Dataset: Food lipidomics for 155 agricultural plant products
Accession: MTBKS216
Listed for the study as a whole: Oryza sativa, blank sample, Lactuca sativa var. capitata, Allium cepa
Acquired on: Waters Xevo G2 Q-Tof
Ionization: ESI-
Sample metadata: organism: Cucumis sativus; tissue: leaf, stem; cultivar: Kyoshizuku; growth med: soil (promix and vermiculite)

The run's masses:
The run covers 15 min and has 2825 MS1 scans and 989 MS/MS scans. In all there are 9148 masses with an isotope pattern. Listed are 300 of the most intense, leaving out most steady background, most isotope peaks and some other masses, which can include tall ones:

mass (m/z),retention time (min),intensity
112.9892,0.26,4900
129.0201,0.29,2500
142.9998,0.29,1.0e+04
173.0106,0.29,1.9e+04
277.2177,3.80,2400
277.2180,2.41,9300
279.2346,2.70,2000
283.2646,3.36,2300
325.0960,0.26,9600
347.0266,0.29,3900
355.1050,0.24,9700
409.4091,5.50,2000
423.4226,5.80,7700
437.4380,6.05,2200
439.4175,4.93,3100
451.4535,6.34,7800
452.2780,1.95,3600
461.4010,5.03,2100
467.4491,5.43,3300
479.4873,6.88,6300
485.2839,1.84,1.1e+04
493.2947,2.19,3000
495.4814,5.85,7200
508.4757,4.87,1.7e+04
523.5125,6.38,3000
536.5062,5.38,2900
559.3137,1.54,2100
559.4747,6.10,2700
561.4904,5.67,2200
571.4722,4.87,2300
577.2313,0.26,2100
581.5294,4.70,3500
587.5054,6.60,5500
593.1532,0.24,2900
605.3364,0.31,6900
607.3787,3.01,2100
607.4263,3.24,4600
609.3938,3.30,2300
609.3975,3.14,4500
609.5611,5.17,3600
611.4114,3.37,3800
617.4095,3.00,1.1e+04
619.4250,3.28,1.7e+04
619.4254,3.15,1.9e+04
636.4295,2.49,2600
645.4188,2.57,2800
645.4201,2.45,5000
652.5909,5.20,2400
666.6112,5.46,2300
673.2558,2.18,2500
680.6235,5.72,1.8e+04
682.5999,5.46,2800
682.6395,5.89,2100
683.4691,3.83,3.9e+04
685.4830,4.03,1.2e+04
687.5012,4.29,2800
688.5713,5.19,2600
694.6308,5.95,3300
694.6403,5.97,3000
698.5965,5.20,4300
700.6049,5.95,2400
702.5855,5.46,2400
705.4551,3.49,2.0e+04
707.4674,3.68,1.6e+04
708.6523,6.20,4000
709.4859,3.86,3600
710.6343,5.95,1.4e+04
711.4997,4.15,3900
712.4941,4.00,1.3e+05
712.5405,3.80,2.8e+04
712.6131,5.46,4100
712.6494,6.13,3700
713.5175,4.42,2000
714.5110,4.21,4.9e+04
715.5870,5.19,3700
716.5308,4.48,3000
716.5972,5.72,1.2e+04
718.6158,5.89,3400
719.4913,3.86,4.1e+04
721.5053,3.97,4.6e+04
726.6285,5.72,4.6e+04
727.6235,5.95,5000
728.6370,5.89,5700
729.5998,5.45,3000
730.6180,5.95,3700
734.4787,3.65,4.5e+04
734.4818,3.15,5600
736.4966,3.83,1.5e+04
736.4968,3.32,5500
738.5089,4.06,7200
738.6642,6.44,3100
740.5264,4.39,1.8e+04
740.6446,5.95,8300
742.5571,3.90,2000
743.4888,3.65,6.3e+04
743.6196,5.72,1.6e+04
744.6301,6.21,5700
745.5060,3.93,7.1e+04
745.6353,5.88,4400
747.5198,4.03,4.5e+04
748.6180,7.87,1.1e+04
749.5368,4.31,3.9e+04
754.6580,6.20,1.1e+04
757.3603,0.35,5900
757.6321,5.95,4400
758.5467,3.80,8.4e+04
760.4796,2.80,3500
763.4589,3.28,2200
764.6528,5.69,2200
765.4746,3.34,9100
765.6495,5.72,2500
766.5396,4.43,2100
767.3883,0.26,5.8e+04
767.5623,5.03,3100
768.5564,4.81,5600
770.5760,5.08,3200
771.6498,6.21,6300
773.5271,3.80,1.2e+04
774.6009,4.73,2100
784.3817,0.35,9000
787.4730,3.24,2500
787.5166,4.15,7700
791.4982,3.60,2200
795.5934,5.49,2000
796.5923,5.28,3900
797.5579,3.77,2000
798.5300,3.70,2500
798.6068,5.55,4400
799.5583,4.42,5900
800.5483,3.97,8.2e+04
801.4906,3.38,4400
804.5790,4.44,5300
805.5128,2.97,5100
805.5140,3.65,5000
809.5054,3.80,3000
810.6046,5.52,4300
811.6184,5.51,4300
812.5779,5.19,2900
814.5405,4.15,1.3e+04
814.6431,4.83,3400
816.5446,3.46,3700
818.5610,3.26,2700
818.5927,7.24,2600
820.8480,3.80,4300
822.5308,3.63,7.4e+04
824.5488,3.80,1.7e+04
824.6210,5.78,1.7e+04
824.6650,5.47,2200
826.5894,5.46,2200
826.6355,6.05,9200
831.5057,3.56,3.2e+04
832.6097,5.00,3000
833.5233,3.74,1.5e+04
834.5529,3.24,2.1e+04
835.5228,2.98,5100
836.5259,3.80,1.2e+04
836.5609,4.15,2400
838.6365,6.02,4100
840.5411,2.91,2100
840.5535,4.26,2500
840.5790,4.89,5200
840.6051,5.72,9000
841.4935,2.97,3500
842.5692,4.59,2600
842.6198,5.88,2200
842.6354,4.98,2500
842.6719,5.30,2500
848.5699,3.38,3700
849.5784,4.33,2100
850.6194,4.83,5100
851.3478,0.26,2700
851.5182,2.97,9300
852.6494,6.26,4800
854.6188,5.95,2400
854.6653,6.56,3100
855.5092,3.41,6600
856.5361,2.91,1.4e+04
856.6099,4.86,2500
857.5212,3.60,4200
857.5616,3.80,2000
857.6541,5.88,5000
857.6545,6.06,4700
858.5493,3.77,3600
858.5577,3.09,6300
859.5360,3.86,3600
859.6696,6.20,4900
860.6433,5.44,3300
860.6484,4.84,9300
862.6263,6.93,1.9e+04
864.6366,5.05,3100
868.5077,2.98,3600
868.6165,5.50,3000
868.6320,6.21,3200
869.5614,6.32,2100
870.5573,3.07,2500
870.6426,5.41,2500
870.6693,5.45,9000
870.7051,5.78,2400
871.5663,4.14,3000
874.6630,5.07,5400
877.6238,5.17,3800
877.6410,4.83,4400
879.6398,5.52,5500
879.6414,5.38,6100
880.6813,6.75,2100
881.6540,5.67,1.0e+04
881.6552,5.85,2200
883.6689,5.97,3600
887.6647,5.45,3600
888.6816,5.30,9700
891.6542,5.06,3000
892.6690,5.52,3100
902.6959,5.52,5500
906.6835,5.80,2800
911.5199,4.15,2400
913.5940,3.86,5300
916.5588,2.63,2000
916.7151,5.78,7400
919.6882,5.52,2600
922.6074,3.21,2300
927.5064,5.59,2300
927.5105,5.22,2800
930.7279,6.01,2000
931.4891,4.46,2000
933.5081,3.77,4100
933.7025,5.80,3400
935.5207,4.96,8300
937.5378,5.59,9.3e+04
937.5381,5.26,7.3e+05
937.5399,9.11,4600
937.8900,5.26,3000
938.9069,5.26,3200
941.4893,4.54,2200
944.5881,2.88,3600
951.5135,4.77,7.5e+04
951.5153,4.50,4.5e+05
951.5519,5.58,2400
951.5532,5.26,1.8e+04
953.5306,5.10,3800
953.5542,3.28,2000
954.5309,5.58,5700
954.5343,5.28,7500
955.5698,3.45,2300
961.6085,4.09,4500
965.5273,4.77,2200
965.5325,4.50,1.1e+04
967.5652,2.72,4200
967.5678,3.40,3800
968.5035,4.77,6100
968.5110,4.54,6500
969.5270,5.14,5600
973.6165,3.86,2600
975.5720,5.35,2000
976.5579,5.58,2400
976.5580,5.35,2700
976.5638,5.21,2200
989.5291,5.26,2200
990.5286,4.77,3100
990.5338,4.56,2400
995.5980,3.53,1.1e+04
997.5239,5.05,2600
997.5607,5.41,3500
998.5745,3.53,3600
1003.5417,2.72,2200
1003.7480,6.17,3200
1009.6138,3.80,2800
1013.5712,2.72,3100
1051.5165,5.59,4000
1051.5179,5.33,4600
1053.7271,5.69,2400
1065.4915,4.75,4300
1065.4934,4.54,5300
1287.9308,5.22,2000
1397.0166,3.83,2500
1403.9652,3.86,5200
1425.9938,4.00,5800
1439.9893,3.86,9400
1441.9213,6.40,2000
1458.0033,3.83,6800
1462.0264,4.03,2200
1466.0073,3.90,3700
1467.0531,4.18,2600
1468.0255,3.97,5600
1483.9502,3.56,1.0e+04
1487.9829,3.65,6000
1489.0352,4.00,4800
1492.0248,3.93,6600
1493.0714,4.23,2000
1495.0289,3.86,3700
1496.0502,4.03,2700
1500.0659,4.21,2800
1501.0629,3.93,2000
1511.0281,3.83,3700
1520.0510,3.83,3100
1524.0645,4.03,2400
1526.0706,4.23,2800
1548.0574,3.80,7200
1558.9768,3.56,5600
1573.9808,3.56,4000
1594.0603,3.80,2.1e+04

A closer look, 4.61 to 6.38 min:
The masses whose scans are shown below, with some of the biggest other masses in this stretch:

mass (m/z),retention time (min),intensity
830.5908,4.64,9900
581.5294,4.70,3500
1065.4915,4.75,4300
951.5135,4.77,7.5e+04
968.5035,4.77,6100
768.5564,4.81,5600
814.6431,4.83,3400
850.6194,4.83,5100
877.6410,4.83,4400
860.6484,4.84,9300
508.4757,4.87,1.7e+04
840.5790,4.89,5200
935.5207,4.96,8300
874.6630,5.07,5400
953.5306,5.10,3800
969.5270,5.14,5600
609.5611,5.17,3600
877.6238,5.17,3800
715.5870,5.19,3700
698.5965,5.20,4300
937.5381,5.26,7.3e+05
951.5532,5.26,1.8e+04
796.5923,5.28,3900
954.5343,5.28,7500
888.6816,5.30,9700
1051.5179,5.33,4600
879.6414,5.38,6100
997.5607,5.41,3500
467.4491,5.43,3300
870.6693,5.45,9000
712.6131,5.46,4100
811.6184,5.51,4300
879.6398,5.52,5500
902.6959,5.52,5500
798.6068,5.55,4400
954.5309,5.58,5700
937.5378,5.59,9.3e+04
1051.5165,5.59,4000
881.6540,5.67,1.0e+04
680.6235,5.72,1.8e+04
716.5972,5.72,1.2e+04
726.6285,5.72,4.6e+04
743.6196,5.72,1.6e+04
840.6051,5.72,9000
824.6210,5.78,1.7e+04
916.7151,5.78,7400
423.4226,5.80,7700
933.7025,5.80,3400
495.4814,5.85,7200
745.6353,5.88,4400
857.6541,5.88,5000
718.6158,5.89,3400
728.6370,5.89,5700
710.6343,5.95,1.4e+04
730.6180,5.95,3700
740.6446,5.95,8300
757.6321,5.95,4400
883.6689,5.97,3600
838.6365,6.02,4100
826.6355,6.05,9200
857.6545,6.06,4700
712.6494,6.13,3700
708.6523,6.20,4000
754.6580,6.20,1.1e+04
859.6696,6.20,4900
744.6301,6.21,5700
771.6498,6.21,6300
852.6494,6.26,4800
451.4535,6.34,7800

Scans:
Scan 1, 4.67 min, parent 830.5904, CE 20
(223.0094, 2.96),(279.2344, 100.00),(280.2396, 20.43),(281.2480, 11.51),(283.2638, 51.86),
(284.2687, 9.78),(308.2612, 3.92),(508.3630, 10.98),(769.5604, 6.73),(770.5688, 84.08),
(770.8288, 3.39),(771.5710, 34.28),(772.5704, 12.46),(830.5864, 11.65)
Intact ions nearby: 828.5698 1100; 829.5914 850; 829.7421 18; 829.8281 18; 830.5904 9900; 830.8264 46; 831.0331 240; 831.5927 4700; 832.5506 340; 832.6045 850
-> Fragments are those of a phosphatidylcholine. Mass fits PC 18:0_18:2, C44H84NO8P, as [M+HCOO]-. Double-bond positions are not determined.

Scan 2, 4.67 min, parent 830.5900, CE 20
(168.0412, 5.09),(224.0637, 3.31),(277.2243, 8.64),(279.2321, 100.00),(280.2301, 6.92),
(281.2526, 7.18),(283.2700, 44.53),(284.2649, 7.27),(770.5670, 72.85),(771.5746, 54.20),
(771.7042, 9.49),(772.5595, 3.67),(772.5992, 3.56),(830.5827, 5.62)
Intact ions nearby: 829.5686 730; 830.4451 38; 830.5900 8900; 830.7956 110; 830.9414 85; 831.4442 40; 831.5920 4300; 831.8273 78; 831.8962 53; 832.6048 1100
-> Likely formula C44H84NO8P ([M+HCOO]-, ion C45H85NO10P-). (p = 0.98)

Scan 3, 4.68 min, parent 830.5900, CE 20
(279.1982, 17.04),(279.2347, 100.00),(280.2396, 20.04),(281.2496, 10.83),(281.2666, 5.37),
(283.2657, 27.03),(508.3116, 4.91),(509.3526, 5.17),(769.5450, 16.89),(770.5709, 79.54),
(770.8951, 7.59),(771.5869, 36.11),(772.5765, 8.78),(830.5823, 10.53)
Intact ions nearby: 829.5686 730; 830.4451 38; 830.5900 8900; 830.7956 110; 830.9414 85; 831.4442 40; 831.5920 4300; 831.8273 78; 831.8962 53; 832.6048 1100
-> Likely formula C44H84NO8P ([M+HCOO]-, ion C45H85NO10P-). (p = 0.97) Class: Glycerophospholipids.

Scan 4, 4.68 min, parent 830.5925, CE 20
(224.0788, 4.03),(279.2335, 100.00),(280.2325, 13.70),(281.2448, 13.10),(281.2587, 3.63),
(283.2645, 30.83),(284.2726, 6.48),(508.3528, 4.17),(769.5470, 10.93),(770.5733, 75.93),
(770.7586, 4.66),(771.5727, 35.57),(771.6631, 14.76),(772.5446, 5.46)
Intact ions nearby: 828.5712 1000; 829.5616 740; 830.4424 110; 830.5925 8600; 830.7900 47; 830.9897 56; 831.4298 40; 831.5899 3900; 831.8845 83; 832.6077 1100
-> PC 18:0_18:2, C44H84NO8P, [M+HCOO]-; phosphatidylcholine by its class-specific fragments.

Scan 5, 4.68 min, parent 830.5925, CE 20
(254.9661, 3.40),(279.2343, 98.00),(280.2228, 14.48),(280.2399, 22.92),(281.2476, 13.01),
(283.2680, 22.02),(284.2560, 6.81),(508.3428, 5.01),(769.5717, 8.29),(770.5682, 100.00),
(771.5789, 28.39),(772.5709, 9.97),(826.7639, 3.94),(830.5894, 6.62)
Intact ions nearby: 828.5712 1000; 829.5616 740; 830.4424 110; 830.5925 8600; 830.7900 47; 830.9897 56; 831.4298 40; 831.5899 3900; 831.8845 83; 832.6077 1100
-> Likely formula C44H84NO8P ([M+HCOO]-, ion C45H85NO10P-). (p = 0.98)

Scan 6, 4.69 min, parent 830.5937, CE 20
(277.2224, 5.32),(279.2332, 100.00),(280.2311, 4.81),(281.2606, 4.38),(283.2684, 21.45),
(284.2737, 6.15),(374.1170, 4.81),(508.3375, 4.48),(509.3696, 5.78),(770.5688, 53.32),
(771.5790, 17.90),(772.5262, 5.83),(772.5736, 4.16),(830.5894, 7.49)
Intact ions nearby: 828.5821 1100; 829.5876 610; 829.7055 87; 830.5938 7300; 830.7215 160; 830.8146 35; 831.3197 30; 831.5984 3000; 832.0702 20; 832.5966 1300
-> Likely formula C44H84NO8P ([M+HCOO]-, ion C45H85NO10P-). (p = 0.98)

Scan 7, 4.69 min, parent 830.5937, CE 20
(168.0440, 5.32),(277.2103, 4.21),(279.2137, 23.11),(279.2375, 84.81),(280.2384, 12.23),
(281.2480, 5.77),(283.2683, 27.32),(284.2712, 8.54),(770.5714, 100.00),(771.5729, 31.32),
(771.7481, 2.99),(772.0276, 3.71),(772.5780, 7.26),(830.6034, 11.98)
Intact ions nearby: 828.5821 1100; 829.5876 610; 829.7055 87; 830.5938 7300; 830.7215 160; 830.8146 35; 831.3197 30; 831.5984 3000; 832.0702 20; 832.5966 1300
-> Likely formula C44H84NO8P ([M+HCOO]-, ion C45H85NO10P-).

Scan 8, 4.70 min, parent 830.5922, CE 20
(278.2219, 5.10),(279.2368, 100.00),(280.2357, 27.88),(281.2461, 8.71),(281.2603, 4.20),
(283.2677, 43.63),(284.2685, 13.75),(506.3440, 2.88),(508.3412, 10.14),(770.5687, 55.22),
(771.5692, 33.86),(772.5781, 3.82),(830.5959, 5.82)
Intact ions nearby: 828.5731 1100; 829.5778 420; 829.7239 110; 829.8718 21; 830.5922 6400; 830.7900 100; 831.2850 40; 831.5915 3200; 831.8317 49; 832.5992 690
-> Ion formula C45H85NO10P-; adduct and structure open. A better scan would help confirm this. Some main peaks are unassigned, so the spectrum may be mixed.

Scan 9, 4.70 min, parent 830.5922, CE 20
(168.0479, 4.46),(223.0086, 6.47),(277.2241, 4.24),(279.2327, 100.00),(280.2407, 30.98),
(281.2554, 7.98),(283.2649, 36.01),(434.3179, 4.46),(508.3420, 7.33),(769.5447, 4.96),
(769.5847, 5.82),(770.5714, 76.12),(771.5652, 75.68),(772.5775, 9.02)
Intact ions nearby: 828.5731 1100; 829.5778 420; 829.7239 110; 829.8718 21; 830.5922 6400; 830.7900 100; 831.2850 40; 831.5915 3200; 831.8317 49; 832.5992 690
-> The fragments point to phosphatidylcholine: PC 18:0_18:2, C44H84NO8P, [M+HCOO]-.

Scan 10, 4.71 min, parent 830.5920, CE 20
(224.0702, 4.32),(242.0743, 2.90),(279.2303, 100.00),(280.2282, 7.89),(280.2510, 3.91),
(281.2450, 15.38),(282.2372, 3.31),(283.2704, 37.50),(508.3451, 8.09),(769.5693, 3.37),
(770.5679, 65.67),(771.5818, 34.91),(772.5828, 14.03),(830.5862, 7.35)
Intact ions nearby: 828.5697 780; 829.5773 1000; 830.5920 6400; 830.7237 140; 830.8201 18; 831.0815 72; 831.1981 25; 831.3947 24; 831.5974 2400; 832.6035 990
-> Ion formula C45H85NO10P-; adduct and structure open.

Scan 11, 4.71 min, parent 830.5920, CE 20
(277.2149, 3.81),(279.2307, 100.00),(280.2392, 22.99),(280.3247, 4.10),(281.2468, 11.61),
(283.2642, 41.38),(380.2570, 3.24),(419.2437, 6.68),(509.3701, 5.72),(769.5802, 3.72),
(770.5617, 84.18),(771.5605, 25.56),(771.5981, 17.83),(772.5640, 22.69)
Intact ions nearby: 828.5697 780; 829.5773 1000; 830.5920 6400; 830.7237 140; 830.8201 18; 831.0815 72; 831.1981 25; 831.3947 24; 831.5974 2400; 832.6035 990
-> Best ion formula, uncertain: C45H85NO10P-. A better scan would help confirm this.

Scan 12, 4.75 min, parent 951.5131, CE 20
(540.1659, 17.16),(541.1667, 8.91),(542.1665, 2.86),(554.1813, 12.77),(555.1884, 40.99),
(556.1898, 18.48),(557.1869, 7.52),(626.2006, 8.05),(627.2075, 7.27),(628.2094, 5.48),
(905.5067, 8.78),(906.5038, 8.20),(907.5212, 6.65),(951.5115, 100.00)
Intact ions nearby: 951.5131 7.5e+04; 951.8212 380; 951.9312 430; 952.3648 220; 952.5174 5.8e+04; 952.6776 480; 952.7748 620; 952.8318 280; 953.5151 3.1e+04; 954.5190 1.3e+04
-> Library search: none. No formula scored well. Mass differences fit CO2 to 907.5212, CH2O2 to 905.5067.

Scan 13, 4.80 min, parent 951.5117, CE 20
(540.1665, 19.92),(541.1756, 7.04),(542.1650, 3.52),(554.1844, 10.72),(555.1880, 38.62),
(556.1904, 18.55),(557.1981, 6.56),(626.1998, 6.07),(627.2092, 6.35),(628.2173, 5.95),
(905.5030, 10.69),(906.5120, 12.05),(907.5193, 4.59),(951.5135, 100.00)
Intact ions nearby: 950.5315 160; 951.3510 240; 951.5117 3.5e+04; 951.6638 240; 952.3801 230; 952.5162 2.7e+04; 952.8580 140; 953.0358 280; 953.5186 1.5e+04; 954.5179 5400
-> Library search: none. No formula scored well. Mass differences fit CO2 to 907.5193, CH2O2 to 905.5030.

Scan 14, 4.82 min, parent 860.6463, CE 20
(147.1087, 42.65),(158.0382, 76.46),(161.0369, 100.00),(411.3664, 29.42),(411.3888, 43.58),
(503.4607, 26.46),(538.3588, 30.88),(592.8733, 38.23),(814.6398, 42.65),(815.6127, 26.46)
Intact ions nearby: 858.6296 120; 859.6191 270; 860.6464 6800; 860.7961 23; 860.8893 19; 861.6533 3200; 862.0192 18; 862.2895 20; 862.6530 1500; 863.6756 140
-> Ion formula C47H90NO12-; adduct and structure open. A better scan would help confirm this. (p = 0.98)

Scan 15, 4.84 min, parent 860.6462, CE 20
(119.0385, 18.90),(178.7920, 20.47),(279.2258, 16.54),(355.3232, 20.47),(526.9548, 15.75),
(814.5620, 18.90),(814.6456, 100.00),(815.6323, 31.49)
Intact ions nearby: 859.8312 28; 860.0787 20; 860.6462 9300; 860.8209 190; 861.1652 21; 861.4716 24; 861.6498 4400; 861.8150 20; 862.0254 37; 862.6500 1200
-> Best ion formula, uncertain: C47H90NO12-. (p = 0.50)

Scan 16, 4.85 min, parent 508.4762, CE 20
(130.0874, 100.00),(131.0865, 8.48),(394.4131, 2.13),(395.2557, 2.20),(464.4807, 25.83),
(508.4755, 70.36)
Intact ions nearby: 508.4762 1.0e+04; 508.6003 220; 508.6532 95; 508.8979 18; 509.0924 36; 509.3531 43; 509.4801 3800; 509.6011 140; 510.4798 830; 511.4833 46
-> Likely formula C32H63NO3 ([M-H]-, ion C32H62NO3-). (p = 0.99). Class: Carboxylic acids and derivatives.
Candidates for C32H63NO3 [M-H]-, with the chance of each: 2-(hexacosanoylamino)-4-methylpentanoic acid, CCCCCCCCCCCCCCCCCCCCCCCCCC(=O)NC(CC(C)C)C(=O)O (in silico) (0.16) | 2-(hexacosanoylamino)-3-methylpentanoic acid, CCCCCCCCCCCCCCCCCCCCCCCCCC(=O)NC(C(=O)O)C(C)CC (in silico) (0.09) | not listed (0.75)

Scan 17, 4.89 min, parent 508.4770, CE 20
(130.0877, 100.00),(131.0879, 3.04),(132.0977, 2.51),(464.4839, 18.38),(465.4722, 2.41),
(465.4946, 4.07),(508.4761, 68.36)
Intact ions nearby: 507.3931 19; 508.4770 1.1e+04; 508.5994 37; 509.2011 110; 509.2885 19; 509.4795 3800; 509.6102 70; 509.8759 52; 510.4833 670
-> Likely formula C32H63NO3 ([M-H]-, ion C32H62NO3-). (p = 0.99).
Candidates for C32H63NO3 [M-H]-, with the chance of each: 2-(hexacosanoylamino)-4-methylpentanoic acid, CCCCCCCCCCCCCCCCCCCCCCCCCC(=O)NC(CC(C)C)C(=O)O (in silico) (0.16) | 2-(hexacosanoylamino)-3-methylpentanoic acid, CCCCCCCCCCCCCCCCCCCCCCCCCC(=O)NC(C(=O)O)C(C)CC (in silico) (0.09) | not listed (0.75)

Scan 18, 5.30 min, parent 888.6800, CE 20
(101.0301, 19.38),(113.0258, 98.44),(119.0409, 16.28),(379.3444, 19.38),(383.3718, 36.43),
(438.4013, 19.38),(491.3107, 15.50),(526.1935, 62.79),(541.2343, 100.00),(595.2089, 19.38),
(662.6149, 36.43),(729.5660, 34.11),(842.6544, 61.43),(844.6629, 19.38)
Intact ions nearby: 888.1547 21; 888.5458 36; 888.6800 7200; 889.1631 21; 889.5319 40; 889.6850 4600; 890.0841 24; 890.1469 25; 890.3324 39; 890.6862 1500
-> Best ion formula, uncertain: C49H94NO12-.

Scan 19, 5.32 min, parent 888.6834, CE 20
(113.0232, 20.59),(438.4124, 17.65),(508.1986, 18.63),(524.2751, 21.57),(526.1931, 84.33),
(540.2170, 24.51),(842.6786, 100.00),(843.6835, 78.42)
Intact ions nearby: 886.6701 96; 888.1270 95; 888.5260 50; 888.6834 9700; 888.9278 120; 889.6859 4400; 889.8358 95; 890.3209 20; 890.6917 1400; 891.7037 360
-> Ion formula C49H94NO12-; adduct and structure open. (p = 0.92) Class: Sphingolipids.

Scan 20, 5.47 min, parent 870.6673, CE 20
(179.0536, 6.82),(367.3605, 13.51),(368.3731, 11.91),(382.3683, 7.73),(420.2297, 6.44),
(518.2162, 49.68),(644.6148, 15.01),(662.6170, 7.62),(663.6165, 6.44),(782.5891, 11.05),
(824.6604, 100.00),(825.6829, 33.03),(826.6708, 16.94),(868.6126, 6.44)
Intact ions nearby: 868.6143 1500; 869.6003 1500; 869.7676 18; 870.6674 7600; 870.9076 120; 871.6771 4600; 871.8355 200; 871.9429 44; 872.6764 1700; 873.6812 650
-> Best ion formula, uncertain: C49H92NO11-. (p = 0.80)

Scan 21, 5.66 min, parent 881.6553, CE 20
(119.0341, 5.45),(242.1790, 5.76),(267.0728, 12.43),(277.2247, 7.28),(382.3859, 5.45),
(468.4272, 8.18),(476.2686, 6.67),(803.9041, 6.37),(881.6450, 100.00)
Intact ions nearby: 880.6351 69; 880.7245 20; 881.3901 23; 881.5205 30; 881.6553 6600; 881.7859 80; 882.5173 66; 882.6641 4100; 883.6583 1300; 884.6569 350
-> Best ion formula, uncertain: C54H89O9-. A better scan would help confirm this.

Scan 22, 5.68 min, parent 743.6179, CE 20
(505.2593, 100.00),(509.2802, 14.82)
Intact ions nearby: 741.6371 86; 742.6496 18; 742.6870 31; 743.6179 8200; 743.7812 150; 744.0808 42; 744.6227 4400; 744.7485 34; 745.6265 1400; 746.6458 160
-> Best ion formula, uncertain: C47H83O6-. A better scan would help confirm this. Some main peaks are unassigned, so the spectrum may be mixed.

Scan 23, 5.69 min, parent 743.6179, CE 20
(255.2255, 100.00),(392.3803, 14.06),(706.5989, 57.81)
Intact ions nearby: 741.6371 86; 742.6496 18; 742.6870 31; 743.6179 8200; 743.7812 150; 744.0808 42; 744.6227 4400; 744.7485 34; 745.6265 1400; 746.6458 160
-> Best ion formula, uncertain: C47H83O6-. A better scan would help confirm this. Some main peaks are unassigned, so the spectrum may be mixed.

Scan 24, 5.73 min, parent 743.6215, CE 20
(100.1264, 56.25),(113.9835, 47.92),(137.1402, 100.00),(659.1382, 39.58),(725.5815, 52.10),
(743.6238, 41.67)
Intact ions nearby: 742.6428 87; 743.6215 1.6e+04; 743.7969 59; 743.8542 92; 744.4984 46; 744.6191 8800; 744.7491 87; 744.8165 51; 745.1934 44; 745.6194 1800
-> Best ion formula, uncertain: C47H83O6-. A better scan would help confirm this. Some main peaks are unassigned, so the spectrum may be mixed.

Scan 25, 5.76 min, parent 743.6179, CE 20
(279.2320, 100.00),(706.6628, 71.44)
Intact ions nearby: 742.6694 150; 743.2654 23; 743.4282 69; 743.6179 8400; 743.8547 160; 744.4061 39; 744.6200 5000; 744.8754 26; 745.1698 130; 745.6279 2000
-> Best ion formula, uncertain: C47H83O6-. A better scan would help confirm this. (p = 0.72)

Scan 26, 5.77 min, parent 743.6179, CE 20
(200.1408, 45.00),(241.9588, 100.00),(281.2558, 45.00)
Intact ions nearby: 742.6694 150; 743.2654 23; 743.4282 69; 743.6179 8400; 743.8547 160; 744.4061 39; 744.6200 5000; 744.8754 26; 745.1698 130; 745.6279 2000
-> Best ion formula, uncertain: C47H83O6-. A better scan would help confirm this. Some main peaks are unassigned, so the spectrum may be mixed.

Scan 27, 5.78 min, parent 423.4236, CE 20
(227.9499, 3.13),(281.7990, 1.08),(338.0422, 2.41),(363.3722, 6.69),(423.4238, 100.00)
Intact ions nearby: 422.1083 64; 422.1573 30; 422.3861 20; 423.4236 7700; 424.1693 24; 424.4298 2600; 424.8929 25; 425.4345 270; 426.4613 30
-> Best ion formula, uncertain: C28H55O2-.

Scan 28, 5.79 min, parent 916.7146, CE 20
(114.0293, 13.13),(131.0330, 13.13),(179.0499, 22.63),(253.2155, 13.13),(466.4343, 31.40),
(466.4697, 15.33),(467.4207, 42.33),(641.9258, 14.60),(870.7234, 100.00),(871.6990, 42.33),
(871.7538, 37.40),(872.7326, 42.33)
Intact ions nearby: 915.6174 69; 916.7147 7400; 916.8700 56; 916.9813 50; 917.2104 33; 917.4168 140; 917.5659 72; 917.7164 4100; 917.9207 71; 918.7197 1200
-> Ion formula C51H98NO12-; adduct and structure open. A better scan would help confirm this. Some main peaks are unassigned, so the spectrum may be mixed.

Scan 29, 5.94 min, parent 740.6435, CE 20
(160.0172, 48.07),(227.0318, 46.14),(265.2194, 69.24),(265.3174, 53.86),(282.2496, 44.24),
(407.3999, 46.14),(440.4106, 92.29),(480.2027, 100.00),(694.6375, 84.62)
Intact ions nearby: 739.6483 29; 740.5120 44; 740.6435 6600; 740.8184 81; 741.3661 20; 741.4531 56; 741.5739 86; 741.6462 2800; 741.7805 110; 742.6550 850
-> Best ion formula, uncertain: C44H86NO7-. (p = 0.83) Class: Sphingolipids.

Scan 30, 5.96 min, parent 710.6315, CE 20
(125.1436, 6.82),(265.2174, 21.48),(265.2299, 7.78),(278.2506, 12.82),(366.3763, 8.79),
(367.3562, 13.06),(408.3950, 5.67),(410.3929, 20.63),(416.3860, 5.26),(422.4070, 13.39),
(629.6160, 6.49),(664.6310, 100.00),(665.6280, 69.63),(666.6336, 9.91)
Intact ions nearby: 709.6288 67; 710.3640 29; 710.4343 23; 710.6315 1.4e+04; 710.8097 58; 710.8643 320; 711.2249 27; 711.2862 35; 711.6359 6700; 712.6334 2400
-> Ion formula C43H84NO6-; adduct and structure open.

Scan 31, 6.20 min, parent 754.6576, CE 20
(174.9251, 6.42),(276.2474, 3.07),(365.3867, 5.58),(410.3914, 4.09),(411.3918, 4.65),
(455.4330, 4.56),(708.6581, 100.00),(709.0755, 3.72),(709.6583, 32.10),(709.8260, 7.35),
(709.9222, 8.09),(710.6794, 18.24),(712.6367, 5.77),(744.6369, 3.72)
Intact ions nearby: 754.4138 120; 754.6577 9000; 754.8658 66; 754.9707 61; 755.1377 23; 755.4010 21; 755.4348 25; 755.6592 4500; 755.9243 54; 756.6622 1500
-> Ion formula C45H88NO7-; adduct and structure open. A better scan would help confirm this.

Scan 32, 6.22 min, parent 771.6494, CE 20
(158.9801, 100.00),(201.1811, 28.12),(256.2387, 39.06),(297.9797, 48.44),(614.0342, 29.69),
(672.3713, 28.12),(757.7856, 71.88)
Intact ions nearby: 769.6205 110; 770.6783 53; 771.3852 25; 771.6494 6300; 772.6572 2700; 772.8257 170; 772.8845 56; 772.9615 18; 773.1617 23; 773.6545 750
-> Comes out with scan 31, and together they fit one molecule, C44H87NO5, as [M+HCOO]- there and [M+NO3]- here. Going by this scan only: Best ion formula, uncertain: C49H87O6-. A better scan would help confirm this. Some main peaks are unassigned, so the spectrum may be mixed.

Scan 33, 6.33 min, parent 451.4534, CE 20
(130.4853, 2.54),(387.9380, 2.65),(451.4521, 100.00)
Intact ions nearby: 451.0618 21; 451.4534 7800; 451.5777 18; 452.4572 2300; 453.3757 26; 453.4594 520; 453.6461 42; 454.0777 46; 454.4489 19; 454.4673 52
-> Best ion formula, uncertain: C30H59O2-. A better scan would help confirm this.

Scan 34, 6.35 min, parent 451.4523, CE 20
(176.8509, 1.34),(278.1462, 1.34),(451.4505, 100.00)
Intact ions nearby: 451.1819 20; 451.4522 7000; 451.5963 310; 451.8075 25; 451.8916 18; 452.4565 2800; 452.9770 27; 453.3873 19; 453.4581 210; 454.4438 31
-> Best ion formula, uncertain: C30H59O2-. A better scan would help confirm this.

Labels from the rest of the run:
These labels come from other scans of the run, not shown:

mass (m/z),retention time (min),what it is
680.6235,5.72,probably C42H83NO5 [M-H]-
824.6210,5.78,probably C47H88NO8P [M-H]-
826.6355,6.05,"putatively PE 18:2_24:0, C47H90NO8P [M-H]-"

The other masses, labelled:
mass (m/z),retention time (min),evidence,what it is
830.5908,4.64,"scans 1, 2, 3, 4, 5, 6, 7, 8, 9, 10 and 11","PC 18:0_18:2, C44H84NO8P [M+HCOO]-"
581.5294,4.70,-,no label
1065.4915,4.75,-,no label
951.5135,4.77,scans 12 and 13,no label
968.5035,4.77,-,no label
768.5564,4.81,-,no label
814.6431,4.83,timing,probably [M-H]- of the molecule that gives 860.6484 (C46H89NO10)
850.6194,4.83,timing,probably [M+Cl]- of the molecule that gives 860.6484 (C46H89NO10)
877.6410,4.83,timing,probably [M+NO3]- of the molecule that gives 860.6484 (C46H89NO10)
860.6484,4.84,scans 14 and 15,"probably C47H90NO12-, which with 814.6431, 850.6194 and 877.6410 fits [M+HCOO]- of C46H89NO10"
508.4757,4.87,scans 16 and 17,probably C32H63NO3 [M-H]-
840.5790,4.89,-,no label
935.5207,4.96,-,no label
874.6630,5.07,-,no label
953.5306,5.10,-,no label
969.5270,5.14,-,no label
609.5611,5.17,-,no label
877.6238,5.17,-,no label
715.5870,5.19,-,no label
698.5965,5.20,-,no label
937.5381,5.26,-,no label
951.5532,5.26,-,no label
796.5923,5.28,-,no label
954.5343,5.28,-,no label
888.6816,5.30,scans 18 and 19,tentatively C49H94NO12-
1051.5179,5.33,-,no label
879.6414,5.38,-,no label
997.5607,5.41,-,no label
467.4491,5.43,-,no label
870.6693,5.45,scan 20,tentatively C49H92NO11-
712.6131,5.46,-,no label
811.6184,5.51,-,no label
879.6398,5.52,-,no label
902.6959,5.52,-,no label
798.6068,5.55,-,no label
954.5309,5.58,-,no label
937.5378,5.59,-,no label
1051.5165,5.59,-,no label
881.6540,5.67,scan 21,tentatively C54H89O9-
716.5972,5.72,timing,probably [M+Cl]- of the molecule that gives 680.6235 (C42H83NO5)
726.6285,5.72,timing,probably [M+HCOO]- of the molecule that gives 680.6235 (C42H83NO5)
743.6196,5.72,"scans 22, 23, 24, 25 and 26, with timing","tentatively C47H83O6- (the spectrum may be mixed), though it may just be [M+NO3]- of the molecule that gives 680.6235 (C42H83NO5)"
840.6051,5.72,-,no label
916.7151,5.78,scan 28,probably C51H98NO12- (the spectrum may be mixed)
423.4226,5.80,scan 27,tentatively C28H55O2-
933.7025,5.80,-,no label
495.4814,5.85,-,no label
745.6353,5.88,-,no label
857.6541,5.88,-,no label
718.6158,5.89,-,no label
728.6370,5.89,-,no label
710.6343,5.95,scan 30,probably C43H84NO6-
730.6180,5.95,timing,probably [M+Cl]- of the molecule that gives 740.6446 (tentatively C43H85NO5)
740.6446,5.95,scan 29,"tentatively C44H86NO7-, which with 730.6180 and 757.6321 fits [M+HCOO]- of C43H85NO5"
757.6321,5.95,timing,probably [M+NO3]- of the molecule that gives 740.6446 (tentatively C43H85NO5)
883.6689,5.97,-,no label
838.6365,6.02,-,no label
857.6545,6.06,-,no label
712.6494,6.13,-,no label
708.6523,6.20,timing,probably [M-H]- of the molecule that gives 754.6580 (C44H87NO5)
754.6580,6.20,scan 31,"probably C45H88NO7-, which with 708.6523 and 744.6301 fits [M+HCOO]- of C44H87NO5"
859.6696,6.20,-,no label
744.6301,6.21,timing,probably [M+Cl]- of the molecule that gives 754.6580 (C44H87NO5)
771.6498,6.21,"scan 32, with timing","tentatively C49H87O6- (the spectrum may be mixed), though it may just be [M+NO3]- of the molecule that gives 754.6580 (C44H87NO5)"
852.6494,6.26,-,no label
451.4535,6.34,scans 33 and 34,tentatively C30H59O2-

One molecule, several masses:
- At 4.84 min, 4 masses probably come from one molecule, C46H89NO10: 860.6484 [M+HCOO]-, 814.6431 [M-H]-, 850.6194 [M+Cl]- and 877.6410 [M+NO3]-.
- At 5.72 min, 3 masses probably come from one molecule, C42H83NO5: 680.6235 [M-H]-, 726.6285 [M+HCOO]- and 716.5972 [M+Cl]-.
- At 5.95 min, 3 masses probably come from one molecule, C43H85NO5: 740.6446 [M+HCOO]-, 730.6180 [M+Cl]- and 757.6321 [M+NO3]-.
- At 6.20 min, 3 masses probably come from one molecule, C44H87NO5: 754.6580 [M+HCOO]-, 708.6523 [M-H]- and 744.6301 [M+Cl]-.